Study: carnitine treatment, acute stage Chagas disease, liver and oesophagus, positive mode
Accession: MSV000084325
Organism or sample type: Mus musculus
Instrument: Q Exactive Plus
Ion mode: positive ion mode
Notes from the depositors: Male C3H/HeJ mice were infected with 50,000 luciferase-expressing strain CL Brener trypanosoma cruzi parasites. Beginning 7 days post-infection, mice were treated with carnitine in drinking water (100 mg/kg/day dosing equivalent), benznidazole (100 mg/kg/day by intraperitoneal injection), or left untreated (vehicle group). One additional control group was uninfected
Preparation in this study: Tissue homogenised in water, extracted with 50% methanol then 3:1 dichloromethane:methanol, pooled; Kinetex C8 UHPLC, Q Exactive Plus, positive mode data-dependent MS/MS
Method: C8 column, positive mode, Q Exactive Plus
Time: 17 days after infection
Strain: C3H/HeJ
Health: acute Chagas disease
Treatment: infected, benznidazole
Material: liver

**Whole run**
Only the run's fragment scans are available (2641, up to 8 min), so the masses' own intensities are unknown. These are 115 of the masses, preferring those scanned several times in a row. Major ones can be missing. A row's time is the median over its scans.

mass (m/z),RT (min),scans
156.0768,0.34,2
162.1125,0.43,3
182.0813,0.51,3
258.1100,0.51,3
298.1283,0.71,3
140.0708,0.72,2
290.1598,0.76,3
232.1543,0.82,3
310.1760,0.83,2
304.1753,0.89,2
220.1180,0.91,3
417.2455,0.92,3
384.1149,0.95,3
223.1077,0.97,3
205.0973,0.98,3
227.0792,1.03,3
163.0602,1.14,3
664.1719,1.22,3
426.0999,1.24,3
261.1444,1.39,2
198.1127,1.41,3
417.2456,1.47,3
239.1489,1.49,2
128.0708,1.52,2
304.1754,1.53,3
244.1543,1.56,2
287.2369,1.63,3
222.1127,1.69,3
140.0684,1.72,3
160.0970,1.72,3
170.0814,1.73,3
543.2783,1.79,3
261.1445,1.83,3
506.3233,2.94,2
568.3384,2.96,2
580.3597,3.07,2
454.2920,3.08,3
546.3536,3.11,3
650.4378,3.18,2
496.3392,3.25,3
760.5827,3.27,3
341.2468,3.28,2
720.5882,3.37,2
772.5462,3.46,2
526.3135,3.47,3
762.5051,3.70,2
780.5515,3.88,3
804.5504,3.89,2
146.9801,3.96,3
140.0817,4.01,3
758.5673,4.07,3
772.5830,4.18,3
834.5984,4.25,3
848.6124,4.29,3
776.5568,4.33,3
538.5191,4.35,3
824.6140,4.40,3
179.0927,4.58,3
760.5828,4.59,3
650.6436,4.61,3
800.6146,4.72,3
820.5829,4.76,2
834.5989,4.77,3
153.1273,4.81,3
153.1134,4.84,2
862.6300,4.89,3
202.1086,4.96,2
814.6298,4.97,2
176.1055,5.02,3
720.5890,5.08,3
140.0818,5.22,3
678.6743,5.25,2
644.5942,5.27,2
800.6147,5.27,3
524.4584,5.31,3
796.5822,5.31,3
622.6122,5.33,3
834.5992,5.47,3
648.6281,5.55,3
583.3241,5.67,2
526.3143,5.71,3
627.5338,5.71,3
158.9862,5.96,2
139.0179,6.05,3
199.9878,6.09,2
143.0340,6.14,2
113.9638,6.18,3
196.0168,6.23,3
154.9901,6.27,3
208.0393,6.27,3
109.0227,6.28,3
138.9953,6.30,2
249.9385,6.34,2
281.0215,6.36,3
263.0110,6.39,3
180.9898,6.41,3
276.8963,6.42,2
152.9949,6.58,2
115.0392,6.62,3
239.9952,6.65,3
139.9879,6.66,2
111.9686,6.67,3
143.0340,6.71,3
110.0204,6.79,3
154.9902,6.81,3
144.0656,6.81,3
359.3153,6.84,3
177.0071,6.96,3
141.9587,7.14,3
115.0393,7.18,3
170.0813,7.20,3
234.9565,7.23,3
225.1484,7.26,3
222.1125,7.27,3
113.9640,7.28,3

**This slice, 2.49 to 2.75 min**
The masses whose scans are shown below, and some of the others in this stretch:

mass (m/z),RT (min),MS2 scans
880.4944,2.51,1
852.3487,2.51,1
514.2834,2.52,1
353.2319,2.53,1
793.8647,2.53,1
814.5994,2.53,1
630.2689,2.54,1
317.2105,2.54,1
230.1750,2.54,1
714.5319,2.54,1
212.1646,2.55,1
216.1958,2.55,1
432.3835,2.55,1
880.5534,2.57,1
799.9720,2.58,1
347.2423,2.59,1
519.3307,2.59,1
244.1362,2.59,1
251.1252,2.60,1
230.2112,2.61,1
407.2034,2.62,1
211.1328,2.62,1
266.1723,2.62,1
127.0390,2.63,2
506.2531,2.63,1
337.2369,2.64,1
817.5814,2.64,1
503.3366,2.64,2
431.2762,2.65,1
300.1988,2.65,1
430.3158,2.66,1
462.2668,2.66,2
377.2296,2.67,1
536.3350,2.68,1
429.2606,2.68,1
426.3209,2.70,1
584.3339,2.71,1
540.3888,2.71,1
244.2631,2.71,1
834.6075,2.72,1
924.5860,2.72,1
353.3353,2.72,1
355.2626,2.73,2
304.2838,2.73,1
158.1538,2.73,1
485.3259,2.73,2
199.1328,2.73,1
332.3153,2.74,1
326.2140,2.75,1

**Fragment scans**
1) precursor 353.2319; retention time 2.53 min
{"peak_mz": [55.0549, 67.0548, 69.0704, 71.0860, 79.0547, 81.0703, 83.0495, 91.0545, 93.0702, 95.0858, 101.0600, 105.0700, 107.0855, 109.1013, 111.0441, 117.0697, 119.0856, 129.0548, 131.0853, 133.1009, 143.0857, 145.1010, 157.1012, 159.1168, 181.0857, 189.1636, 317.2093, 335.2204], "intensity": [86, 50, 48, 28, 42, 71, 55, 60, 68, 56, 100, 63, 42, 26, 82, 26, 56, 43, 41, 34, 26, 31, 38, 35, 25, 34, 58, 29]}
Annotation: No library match. No confident formula. Low-mass fragments fit 159.1168 C12H15+, 145.1010 C11H13+, 143.0857 C11H11+, 133.1009 C10H13+, 131.0853 C10H11+, 119.0856 C9H11+, 117.0697 C9H9+, 109.1013 C8H13+, 107.0855 C8H11+, 105.0700 C8H9+, 101.0600 C5H9O2+, 95.0858 C7H11+, 93.0702 C7H9+, 91.0545 C7H7+, 83.0495 C5H7O+, 81.0703 C6H9+, 79.0547 C6H7+, 71.0860 C5H11+, 69.0704 C5H9+, 67.0548 C5H7+, 55.0549 C4H7+. Possible markers: 91.0545 (benzyl or tropylium).

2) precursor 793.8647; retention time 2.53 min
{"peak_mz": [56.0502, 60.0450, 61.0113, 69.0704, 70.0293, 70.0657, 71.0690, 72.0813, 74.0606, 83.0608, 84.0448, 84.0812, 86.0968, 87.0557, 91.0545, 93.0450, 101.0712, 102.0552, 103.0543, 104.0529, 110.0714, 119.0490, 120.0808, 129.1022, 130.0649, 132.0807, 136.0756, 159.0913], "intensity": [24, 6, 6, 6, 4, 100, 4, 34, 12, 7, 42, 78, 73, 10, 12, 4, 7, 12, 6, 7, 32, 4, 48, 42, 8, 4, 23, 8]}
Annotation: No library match. No confident formula. Low-mass fragments fit 159.0913 C10H11N2+, 130.0649 C9H8N+, 120.0808 C8H10N+, 110.0714 C5H8N3+, 103.0543 C8H7+, 102.0552 C4H8NO2+, 101.0712 C4H9N2O+, 91.0545 C7H7+, 87.0557 C3H7N2O+, 86.0968 C5H12N+, 84.0812 C5H10N+, 84.0448 C4H6NO+, 83.0608 C4H7N2+, 74.0606 C3H8NO+, 72.0813 C4H10N+, 70.0657 C4H8N+, 69.0704 C5H9+, 60.0450 C2H6NO+, 56.0502 C3H6N+. Possible markers: 120.0808 (phenylalanine immonium), 110.0714 (histidine immonium), 86.0968 (leucine or isoleucine immonium).

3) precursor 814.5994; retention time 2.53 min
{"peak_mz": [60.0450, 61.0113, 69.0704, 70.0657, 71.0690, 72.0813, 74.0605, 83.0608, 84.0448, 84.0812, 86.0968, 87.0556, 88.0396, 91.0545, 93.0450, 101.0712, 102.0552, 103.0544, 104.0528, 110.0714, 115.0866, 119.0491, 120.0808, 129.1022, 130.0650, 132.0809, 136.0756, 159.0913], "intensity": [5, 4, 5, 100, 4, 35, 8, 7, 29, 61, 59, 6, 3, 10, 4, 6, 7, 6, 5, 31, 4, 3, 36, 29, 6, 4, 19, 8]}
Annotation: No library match. No confident formula. Low-mass fragments fit 159.0913 C10H11N2+, 130.0650 C9H8N+, 120.0808 C8H10N+, 110.0714 C5H8N3+, 103.0544 C8H7+, 102.0552 C4H8NO2+, 101.0712 C4H9N2O+, 91.0545 C7H7+, 87.0556 C3H7N2O+, 86.0968 C5H12N+, 84.0812 C5H10N+, 84.0448 C4H6NO+, 83.0608 C4H7N2+, 74.0605 C3H8NO+, 72.0813 C4H10N+, 70.0657 C4H8N+, 69.0704 C5H9+. Possible markers: 120.0808 (phenylalanine immonium), 110.0714 (histidine immonium), 86.0968 (leucine or isoleucine immonium).

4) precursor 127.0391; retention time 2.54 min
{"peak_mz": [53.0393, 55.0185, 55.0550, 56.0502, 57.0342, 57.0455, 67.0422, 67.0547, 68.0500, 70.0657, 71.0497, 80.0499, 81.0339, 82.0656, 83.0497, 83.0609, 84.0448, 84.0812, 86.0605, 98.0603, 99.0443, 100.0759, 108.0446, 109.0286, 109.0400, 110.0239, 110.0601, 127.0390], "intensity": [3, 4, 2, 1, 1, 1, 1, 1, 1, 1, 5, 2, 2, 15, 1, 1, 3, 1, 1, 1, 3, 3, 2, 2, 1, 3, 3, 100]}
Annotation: The ion is C6H7O3+.

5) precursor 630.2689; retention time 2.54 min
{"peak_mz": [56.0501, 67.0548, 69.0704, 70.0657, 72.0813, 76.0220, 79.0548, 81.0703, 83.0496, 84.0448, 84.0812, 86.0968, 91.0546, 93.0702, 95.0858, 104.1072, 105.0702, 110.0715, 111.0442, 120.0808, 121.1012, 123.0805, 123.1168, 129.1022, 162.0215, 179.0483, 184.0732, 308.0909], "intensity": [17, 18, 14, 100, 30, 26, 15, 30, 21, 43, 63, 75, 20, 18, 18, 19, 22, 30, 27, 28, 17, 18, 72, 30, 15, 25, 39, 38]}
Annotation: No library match. Ranked ion formulas (unconfirmed): C24H44N3O16+ 0.14. Low-mass fragments fit 123.1168 C9H15+, 121.1012 C9H13+, 120.0808 C8H10N+, 111.0442 C6H7O2+, 110.0715 C5H8N3+, 105.0702 C8H9+, 104.1072 C5H14NO+, 95.0858 C7H11+, 93.0702 C7H9+, 91.0546 C7H7+, 86.0968 C5H12N+, 84.0812 C5H10N+, 84.0448 C4H6NO+, 83.0496 C5H7O+, 81.0703 C6H9+, 79.0548 C6H7+, 72.0813 C4H10N+, 70.0657 C4H8N+, 69.0704 C5H9+, 67.0548 C5H7+, 56.0501 C3H6N+. Possible markers: 120.0808 (phenylalanine immonium), 110.0715 (histidine immonium), 104.1072 (choline).

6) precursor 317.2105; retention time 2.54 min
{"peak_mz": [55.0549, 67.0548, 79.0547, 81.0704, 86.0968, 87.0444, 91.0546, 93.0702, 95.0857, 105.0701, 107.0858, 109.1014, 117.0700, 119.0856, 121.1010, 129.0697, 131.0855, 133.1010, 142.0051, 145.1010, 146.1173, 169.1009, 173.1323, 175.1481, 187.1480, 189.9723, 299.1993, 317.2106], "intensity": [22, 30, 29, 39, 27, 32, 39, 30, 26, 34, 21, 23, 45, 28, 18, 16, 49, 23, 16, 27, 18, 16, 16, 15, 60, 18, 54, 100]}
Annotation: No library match. No confident formula. Low-mass fragments fit 173.1323 C13H17+, 169.1009 C13H13+, 145.1010 C11H13+, 133.1010 C10H13+, 131.0855 C10H11+, 129.0697 C10H9+, 121.1010 C9H13+, 119.0856 C9H11+, 117.0700 C9H9+, 109.1014 C8H13+, 107.0858 C8H11+, 105.0701 C8H9+, 95.0857 C7H11+, 93.0702 C7H9+, 91.0546 C7H7+, 87.0444 C4H7O2+, 86.0968 C5H12N+, 81.0704 C6H9+, 79.0547 C6H7+, 67.0548 C5H7+, 55.0549 C4H7+. Possible markers: 91.0546 (benzyl or tropylium), 86.0968 (leucine or isoleucine immonium).

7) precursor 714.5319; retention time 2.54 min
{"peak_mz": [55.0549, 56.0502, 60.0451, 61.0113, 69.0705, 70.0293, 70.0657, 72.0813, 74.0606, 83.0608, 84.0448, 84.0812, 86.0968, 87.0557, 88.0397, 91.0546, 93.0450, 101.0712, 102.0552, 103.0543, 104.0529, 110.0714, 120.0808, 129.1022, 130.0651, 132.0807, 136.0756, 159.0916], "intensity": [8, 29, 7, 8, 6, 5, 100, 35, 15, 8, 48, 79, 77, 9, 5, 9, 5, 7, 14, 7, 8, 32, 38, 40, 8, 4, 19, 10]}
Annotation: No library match. No confident formula. Low-mass fragments fit 159.0916 C10H11N2+, 130.0651 C9H8N+, 120.0808 C8H10N+, 110.0714 C5H8N3+, 103.0543 C8H7+, 102.0552 C4H8NO2+, 101.0712 C4H9N2O+, 91.0546 C7H7+, 88.0397 C3H6NO2+, 87.0557 C3H7N2O+, 86.0968 C5H12N+, 84.0812 C5H10N+, 84.0448 C4H6NO+, 83.0608 C4H7N2+, 74.0606 C3H8NO+, 72.0813 C4H10N+, 70.0657 C4H8N+, 69.0705 C5H9+, 60.0451 C2H6NO+, 56.0502 C3H6N+, 55.0549 C4H7+. Possible markers: 120.0808 (phenylalanine immonium), 110.0714 (histidine immonium), 86.0968 (leucine or isoleucine immonium).

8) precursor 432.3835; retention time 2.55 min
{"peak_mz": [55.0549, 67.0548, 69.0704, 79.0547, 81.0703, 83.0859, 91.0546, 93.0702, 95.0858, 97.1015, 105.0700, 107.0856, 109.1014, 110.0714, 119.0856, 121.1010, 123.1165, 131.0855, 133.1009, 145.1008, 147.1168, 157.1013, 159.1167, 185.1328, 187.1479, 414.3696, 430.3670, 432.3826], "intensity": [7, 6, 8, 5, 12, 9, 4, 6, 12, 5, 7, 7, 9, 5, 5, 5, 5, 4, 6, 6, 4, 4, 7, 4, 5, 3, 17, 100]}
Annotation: Tentative composition C28H50NO2+.
Peak assignments: 55.0549: C4H7+ | 67.0548: C5H7+ | 69.0704: C5H9+ | 79.0547: C6H7+ | 81.0703: C6H9+ | 83.0859: C6H11+ | 91.0546: C7H7+ | 93.0702: C7H9+ | 95.0858: C7H11+ | 97.1015: C7H13+ | 105.0700: C8H9+ | 107.0856: C8H11+ | 109.1014: C8H13+ | 119.0856: C9H11+ | 121.1010: C9H13+ | 123.1165: C9H15+ | 131.0855: C10H11+ | 133.1009: C10H13+ | 145.1008: C11H13+ | 147.1168: C11H15+ | 157.1013: C12H13+ | 159.1167: C12H15+ | 185.1328: C14H17+ | 187.1479: C14H19+ | 432.3826: C28H50NO2+ precursor

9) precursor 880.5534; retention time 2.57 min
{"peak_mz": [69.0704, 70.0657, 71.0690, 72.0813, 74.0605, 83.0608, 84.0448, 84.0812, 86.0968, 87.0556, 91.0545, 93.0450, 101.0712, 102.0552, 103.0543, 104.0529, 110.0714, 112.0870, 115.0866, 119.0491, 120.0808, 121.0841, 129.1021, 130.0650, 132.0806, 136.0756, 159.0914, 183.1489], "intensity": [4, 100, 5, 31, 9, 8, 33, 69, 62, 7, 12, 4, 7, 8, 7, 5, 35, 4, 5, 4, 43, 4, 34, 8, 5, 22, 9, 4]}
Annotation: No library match. No confident formula. Low-mass fragments fit 159.0914 C10H11N2+, 130.0650 C9H8N+, 120.0808 C8H10N+, 110.0714 C5H8N3+, 103.0543 C8H7+, 102.0552 C4H8NO2+, 101.0712 C4H9N2O+, 91.0545 C7H7+, 87.0556 C3H7N2O+, 86.0968 C5H12N+, 84.0812 C5H10N+, 84.0448 C4H6NO+, 83.0608 C4H7N2+, 74.0605 C3H8NO+, 72.0813 C4H10N+, 70.0657 C4H8N+. Possible markers: 120.0808 (phenylalanine immonium), 110.0714 (histidine immonium), 86.0968 (leucine or isoleucine immonium).

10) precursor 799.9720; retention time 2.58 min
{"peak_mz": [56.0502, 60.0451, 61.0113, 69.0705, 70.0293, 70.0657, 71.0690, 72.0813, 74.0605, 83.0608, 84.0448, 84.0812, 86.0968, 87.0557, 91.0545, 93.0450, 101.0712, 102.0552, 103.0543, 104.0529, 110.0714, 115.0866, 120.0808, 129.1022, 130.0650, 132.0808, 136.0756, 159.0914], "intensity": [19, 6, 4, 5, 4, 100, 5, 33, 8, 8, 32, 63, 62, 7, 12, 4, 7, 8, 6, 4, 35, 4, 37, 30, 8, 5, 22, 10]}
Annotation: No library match. No confident formula. Low-mass fragments fit 159.0914 C10H11N2+, 132.0808 C9H10N+, 130.0650 C9H8N+, 120.0808 C8H10N+, 110.0714 C5H8N3+, 103.0543 C8H7+, 102.0552 C4H8NO2+, 101.0712 C4H9N2O+, 91.0545 C7H7+, 87.0557 C3H7N2O+, 86.0968 C5H12N+, 84.0812 C5H10N+, 84.0448 C4H6NO+, 83.0608 C4H7N2+, 74.0605 C3H8NO+, 72.0813 C4H10N+, 70.0657 C4H8N+, 69.0705 C5H9+, 60.0451 C2H6NO+, 56.0502 C3H6N+. Possible markers: 120.0808 (phenylalanine immonium), 110.0714 (histidine immonium), 86.0968 (leucine or isoleucine immonium).

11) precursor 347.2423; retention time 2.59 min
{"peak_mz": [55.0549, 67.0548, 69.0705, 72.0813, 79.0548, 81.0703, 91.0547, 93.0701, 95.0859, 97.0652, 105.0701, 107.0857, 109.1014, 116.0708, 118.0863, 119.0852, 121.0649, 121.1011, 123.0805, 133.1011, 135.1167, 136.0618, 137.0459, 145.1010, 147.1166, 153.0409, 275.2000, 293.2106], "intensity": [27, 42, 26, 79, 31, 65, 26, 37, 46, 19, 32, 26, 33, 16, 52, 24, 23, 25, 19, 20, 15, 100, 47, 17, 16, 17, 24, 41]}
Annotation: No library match. No confident formula. Precursor loses 3 H2O to 293.2106. Low-mass fragments fit 147.1166 C11H15+, 145.1010 C11H13+, 135.1167 C10H15+, 133.1011 C10H13+, 121.1011 C9H13+, 119.0852 C9H11+, 118.0863 C5H12NO2+, 116.0708 C5H10NO2+, 109.1014 C8H13+, 107.0857 C8H11+, 105.0701 C8H9+, 97.0652 C6H9O+, 95.0859 C7H11+, 93.0701 C7H9+, 91.0547 C7H7+, 81.0703 C6H9+, 79.0548 C6H7+, 72.0813 C4H10N+, 69.0705 C5H9+, 67.0548 C5H7+, 55.0549 C4H7+. Possible markers: 91.0547 (benzyl or tropylium).

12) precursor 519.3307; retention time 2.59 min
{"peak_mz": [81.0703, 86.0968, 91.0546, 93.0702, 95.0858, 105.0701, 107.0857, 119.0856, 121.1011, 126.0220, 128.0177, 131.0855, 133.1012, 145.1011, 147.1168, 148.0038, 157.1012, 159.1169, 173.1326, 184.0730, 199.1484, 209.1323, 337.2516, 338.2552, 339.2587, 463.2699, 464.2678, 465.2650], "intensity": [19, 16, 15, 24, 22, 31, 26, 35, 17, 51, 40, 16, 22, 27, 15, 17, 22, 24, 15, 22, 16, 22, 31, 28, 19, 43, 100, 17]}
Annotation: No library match. No confident formula. Precursor loses C4H8 to 463.2699. Low-mass fragments fit 173.1326 C13H17+, 159.1169 C12H15+, 157.1012 C12H13+, 147.1168 C11H15+, 145.1011 C11H13+, 133.1012 C10H13+, 131.0855 C10H11+, 121.1011 C9H13+, 119.0856 C9H11+, 107.0857 C8H11+, 105.0701 C8H9+, 95.0858 C7H11+, 93.0702 C7H9+, 91.0546 C7H7+, 86.0968 C5H12N+, 81.0703 C6H9+.

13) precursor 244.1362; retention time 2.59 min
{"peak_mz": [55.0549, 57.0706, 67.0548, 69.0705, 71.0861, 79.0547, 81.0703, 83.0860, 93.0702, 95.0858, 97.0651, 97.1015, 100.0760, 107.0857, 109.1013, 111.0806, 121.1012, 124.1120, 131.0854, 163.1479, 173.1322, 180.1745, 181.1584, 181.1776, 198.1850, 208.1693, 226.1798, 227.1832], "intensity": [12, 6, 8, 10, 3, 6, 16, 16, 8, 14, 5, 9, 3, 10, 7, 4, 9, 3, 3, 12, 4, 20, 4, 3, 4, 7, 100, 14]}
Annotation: Likely formula C12H21NO2S ([M+H]+, ion C12H22NO2S+). Much of the strong signal is not assigned to this ion.

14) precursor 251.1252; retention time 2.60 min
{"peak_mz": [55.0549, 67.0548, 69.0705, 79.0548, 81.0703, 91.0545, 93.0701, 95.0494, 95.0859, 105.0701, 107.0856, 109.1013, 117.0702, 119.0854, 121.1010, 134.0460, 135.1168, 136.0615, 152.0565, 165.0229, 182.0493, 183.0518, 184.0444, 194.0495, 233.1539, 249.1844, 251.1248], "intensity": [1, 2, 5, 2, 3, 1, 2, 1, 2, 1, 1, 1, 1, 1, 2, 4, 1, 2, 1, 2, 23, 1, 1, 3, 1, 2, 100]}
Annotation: The ion is C12H20NaO4+. Another ion of the same compound would help confirm this.

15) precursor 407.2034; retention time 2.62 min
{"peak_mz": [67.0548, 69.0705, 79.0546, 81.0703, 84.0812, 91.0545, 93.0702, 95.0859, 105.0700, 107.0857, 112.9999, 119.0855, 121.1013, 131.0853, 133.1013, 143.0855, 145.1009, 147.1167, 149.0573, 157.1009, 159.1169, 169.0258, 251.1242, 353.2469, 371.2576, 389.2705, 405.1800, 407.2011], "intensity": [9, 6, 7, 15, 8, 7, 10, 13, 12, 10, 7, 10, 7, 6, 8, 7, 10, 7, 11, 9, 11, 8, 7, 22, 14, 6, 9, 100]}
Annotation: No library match. No confident formula. Low-mass fragments fit 159.1169 C12H15+, 157.1009 C12H13+, 147.1167 C11H15+, 145.1009 C11H13+, 143.0855 C11H11+, 133.1013 C10H13+, 131.0853 C10H11+, 121.1013 C9H13+, 119.0855 C9H11+, 107.0857 C8H11+, 105.0700 C8H9+, 95.0859 C7H11+, 93.0702 C7H9+, 91.0545 C7H7+, 84.0812 C5H10N+, 81.0703 C6H9+, 79.0546 C6H7+, 69.0705 C5H9+, 67.0548 C5H7+. Possible markers: 91.0545 (benzyl or tropylium), 84.0812 (lysine or pipecolate immonium).

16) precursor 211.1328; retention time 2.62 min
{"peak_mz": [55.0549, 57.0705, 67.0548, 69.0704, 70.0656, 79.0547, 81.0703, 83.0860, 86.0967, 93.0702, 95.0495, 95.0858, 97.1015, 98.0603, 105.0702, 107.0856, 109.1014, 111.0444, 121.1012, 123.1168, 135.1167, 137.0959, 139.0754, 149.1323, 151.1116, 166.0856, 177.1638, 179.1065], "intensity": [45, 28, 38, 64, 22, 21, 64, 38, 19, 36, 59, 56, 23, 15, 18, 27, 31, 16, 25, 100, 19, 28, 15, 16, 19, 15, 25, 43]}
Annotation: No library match. No confident formula. Precursor loses CH4O to 179.1065, C2H4O2 to 151.1116. Low-mass fragments fit 149.1323 C11H17+, 135.1167 C10H15+, 123.1168 C9H15+, 121.1012 C9H13+, 111.0444 C6H7O2+, 109.1014 C8H13+, 107.0856 C8H11+, 105.0702 C8H9+, 97.1015 C7H13+, 95.0858 C7H11+, 95.0495 C6H7O+, 93.0702 C7H9+, 86.0967 C5H12N+, 83.0860 C6H11+, 81.0703 C6H9+, 79.0547 C6H7+, 69.0704 C5H9+, 67.0548 C5H7+, 57.0705 C4H9+, 55.0549 C4H7+. Possible markers: 86.0967 (leucine or isoleucine immonium).

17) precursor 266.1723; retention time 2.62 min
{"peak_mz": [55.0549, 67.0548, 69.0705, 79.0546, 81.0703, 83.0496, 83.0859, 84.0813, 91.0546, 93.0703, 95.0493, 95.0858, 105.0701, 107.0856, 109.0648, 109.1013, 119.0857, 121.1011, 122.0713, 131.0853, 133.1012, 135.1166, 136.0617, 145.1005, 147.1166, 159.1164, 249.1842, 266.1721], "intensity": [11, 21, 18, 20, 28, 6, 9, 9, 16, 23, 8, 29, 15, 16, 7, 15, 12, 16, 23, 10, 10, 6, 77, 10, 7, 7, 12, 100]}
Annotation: The ion is C13H25NNaO3+. Another ion of the same compound would help confirm this.
Peak assignments: 55.0549: C4H7+ | 67.0548: C5H7+ | 69.0705: C5H9+ | 79.0546: C6H7+ | 81.0703: C6H9+ | 83.0496: C5H7O+ | 83.0859: C6H11+ | 84.0813: C5H10N+ | 91.0546: C7H7+ | 93.0703: C7H9+ | 95.0493: C6H7O+ | 95.0858: C7H11+ | 105.0701: C8H9+ | 107.0856: C8H11+ | 109.0648: C7H9O+ | 109.1013: C8H13+ | 119.0857: C9H11+ | 121.1011: C9H13+ | 131.0853: C10H11+ | 133.1012: C10H13+ | 135.1166: C10H15+ | 145.1005: C11H13+ | 147.1166: C11H15+ | 159.1164: C12H15+ | 266.1721: C13H25NNaO3+ precursor

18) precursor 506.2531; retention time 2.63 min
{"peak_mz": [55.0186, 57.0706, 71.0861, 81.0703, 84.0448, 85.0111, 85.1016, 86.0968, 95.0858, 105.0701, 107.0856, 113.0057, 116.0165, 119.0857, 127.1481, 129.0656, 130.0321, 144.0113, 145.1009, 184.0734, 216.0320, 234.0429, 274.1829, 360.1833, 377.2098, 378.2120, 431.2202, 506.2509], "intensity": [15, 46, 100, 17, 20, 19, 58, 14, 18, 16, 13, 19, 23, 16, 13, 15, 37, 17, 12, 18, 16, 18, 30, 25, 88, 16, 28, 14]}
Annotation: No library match. Ranked ion formulas (unconfirmed): C22H40N3O8S+ 0.08. Low-mass fragments fit 145.1009 C11H13+, 129.0656 C5H9N2O2+, 127.1481 C9H19+, 119.0857 C9H11+, 107.0856 C8H11+, 105.0701 C8H9+, 95.0858 C7H11+, 86.0968 C5H12N+, 85.1016 C6H13+, 84.0448 C4H6NO+, 81.0703 C6H9+, 71.0861 C5H11+, 57.0706 C4H9+, 55.0186 C3H3O+. Possible markers: 84.0448 (glutamate or glutamine fragment).

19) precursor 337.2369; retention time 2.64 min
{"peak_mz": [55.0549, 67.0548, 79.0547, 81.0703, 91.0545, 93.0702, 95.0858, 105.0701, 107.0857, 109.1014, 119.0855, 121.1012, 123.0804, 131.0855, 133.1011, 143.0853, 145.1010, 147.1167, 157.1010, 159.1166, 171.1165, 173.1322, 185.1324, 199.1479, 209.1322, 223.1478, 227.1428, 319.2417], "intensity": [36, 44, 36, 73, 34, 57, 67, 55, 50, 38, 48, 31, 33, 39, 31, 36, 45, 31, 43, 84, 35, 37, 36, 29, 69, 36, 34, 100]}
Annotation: Tentative composition C20H33O4+.
Peak assignments: 55.0549: C4H7+ | 67.0548: C5H7+ | 79.0547: C6H7+ | 81.0703: C6H9+ | 91.0545: C7H7+ | 93.0702: C7H9+ | 95.0858: C7H11+ | 105.0701: C8H9+ | 107.0857: C8H11+ | 109.1014: C8H13+ | 119.0855: C9H11+ | 121.1012: C9H13+ | 123.0804: C8H11O+ | 131.0855: C10H11+ | 133.1011: C10H13+ | 143.0853: C11H11+ | 145.1010: C11H13+ | 147.1167: C11H15+ | 157.1010: C12H13+ | 159.1166: C12H15+ | 171.1165: C13H15+ | 173.1322: C13H17+ | 185.1324: C14H17+ | 223.1478: C17H19+

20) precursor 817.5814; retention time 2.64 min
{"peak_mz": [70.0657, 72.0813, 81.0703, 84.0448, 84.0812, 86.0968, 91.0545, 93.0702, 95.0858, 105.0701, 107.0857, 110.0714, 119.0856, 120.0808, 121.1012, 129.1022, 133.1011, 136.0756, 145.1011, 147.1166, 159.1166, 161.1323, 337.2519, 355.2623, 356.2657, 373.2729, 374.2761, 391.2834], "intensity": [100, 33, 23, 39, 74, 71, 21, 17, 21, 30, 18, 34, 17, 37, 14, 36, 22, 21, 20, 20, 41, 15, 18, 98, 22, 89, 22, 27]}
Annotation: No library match. No confident formula. Low-mass fragments fit 161.1323 C12H17+, 159.1166 C12H15+, 147.1166 C11H15+, 145.1011 C11H13+, 133.1011 C10H13+, 121.1012 C9H13+, 120.0808 C8H10N+, 119.0856 C9H11+, 110.0714 C5H8N3+, 107.0857 C8H11+, 105.0701 C8H9+, 95.0858 C7H11+, 93.0702 C7H9+, 91.0545 C7H7+, 86.0968 C5H12N+, 84.0812 C5H10N+, 84.0448 C4H6NO+, 81.0703 C6H9+, 72.0813 C4H10N+, 70.0657 C4H8N+. Possible markers: 120.0808 (phenylalanine immonium), 110.0714 (histidine immonium), 91.0545 (benzyl or tropylium).

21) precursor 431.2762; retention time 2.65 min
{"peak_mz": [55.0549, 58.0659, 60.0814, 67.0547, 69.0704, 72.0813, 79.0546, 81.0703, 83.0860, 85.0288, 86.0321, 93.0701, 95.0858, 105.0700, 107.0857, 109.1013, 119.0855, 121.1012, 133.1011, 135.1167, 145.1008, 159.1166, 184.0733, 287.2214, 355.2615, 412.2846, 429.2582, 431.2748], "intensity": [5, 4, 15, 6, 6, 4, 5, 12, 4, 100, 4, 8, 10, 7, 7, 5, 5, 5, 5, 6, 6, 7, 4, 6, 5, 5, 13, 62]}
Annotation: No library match. No confident formula. Low-mass fragments fit 159.1166 C12H15+, 145.1008 C11H13+, 135.1167 C10H15+, 119.0855 C9H11+, 109.1013 C8H13+, 107.0857 C8H11+, 105.0700 C8H9+, 95.0858 C7H11+, 93.0701 C7H9+, 85.0288 C4H5O2+, 81.0703 C6H9+, 79.0546 C6H7+, 69.0704 C5H9+, 67.0547 C5H7+, 60.0814 C3H10N+. Possible markers: 85.0288 (the acylcarnitine marker).

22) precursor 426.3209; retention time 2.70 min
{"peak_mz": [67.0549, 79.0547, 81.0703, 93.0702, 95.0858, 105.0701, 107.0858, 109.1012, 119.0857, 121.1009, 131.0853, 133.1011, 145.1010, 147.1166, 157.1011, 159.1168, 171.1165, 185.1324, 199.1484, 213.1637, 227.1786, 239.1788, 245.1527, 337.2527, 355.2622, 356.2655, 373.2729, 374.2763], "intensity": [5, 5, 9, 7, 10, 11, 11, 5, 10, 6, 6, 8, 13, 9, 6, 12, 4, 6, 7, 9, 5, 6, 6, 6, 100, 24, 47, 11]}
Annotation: Level 2: cholic acid | C24H40O5 | [M+NH4]+ | CC(CCC(=O)O)C1CCC2C3C(O)CC4CC(O)CCC4(C)C3CC(O)C12C. Compound class: Lipids and lipid-like molecules > Steroids and steroid derivatives.
Peak assignments: 67.0549: C5H7+ | 79.0547: C6H7+ | 81.0703: C6H9+ | 93.0702: C7H9+ | 95.0858: C7H11+ | 105.0701: C8H9+ | 107.0858: C8H11+ | 109.1012: C8H13+ | 119.0857: C9H11+ | 121.1009: C9H13+ | 131.0853: C10H11+ | 133.1011: C10H13+ | 145.1010: C11H13+ | 147.1166: C11H15+ | 157.1011: C12H13+ | 159.1168: C12H15+ | 171.1165: C13H15+ | 185.1324: C14H17+ | 199.1484: C15H19+ | 213.1637: C16H21+ | 337.2527: C24H33O+ | 355.2622: C24H35O2+ | 373.2729: C24H37O3+ (loss of 2 H2O + NH3)

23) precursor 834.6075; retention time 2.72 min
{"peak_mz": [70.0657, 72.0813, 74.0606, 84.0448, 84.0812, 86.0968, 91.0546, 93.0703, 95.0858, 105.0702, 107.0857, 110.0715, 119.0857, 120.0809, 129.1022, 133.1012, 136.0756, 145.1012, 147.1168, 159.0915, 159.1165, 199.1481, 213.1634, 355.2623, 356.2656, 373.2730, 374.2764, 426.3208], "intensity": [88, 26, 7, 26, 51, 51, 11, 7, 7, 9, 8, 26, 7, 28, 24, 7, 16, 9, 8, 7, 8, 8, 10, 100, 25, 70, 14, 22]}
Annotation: Appears at about the same time as scan 22, and together they fit one molecule, C24H40O5, as [M+NH4]+ there and [2M+NH4]+ here. [2M+NH4]+ of C24H40O5; best candidate, uncertain: cholic acid, CC(CCC(=O)O)C1CCC2C3C(O)CC4CC(O)CCC4(C)C3CC(O)C12C. Class: Steroids and steroid derivatives. Another ion of the same compound would help confirm this.
Peak assignments: 70.0657: C4H8N+ | 72.0813: C4H10N+ | 74.0606: C3H8NO+ | 84.0448: C4H6NO+ | 84.0812: C5H10N+ | 86.0968: C5H12N+ | 91.0546: C7H7+ | 93.0703: C7H9+ | 95.0858: C7H11+ | 105.0702: C8H9+ | 107.0857: C8H11+ | 119.0857: C9H11+ | 120.0809: C8H10N+ | 133.1012: C10H13+ | 136.0756: C8H10NO+ | 145.1012: C11H13+ | 147.1168: C11H15+ | 159.1165: C12H15+ | 199.1481: C15H19+ | 213.1634: C16H21+ | 355.2623: C24H35O2+ | 373.2730: C24H37O3+ | 426.3208: C24H44NO5+

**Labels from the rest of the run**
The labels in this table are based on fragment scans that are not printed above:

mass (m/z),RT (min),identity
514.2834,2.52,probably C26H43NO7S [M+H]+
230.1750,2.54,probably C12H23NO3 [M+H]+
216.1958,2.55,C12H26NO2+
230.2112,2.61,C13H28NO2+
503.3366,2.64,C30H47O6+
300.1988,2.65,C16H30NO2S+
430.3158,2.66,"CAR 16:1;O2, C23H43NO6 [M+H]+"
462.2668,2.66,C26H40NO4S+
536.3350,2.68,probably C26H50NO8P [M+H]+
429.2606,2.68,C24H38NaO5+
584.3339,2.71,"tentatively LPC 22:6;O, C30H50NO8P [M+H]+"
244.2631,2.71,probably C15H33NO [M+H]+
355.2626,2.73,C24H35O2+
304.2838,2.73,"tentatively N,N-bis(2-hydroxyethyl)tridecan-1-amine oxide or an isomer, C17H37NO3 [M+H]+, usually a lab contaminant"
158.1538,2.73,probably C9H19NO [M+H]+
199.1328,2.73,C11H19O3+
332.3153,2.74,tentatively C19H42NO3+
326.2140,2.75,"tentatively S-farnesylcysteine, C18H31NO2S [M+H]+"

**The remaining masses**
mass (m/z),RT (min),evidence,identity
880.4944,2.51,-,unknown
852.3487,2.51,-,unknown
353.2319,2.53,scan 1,unknown
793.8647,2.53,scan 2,unknown
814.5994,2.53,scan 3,unknown
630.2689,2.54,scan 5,unknown
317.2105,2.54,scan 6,unknown
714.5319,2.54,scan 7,unknown
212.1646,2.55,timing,probably [M+H-H2O]+ of the molecule that gives 230.1750 (C12H23NO3)
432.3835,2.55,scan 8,tentatively C28H50NO2+
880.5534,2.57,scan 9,unknown
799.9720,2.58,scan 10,unknown
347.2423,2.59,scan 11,unknown
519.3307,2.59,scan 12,unknown
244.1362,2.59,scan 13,probably C12H21NO2S [M+H]+ (the spectrum may be mixed)
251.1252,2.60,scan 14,probably C12H20NaO4+
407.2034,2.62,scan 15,unknown
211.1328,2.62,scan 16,unknown
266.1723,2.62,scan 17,probably C13H25NNaO3+
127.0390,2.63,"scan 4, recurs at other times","probably C6H7O3+ (perhaps background, or a peak's tail)"
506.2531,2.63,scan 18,unknown
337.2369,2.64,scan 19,tentatively C20H33O4+
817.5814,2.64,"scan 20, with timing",probably [2M+H]+ of the molecule that gives 426.3209 (putatively cholic acid)
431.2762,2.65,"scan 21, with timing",probably [M+Na]+ of the molecule that gives 426.3209 (putatively cholic acid)
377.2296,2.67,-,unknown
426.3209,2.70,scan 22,"putatively cholic acid, C24H40O5 [M+NH4]+"
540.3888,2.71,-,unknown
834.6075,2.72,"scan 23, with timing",probably [2M+NH4]+ of the molecule that gives 426.3209 (putatively cholic acid)
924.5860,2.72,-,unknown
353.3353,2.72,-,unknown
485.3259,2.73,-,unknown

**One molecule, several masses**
- At 2.54 min, 2 masses probably come from one molecule, C12H23NO3: 230.1750 [M+H]+ and 212.1646 [M+H-H2O]+.
- At 2.70 min, 4 masses probably come from one molecule, putatively cholic acid (C24H40O5): 426.3209 [M+NH4]+, 431.2762 [M+Na]+, 817.5814 [2M+H]+ and 834.6075 [2M+NH4]+.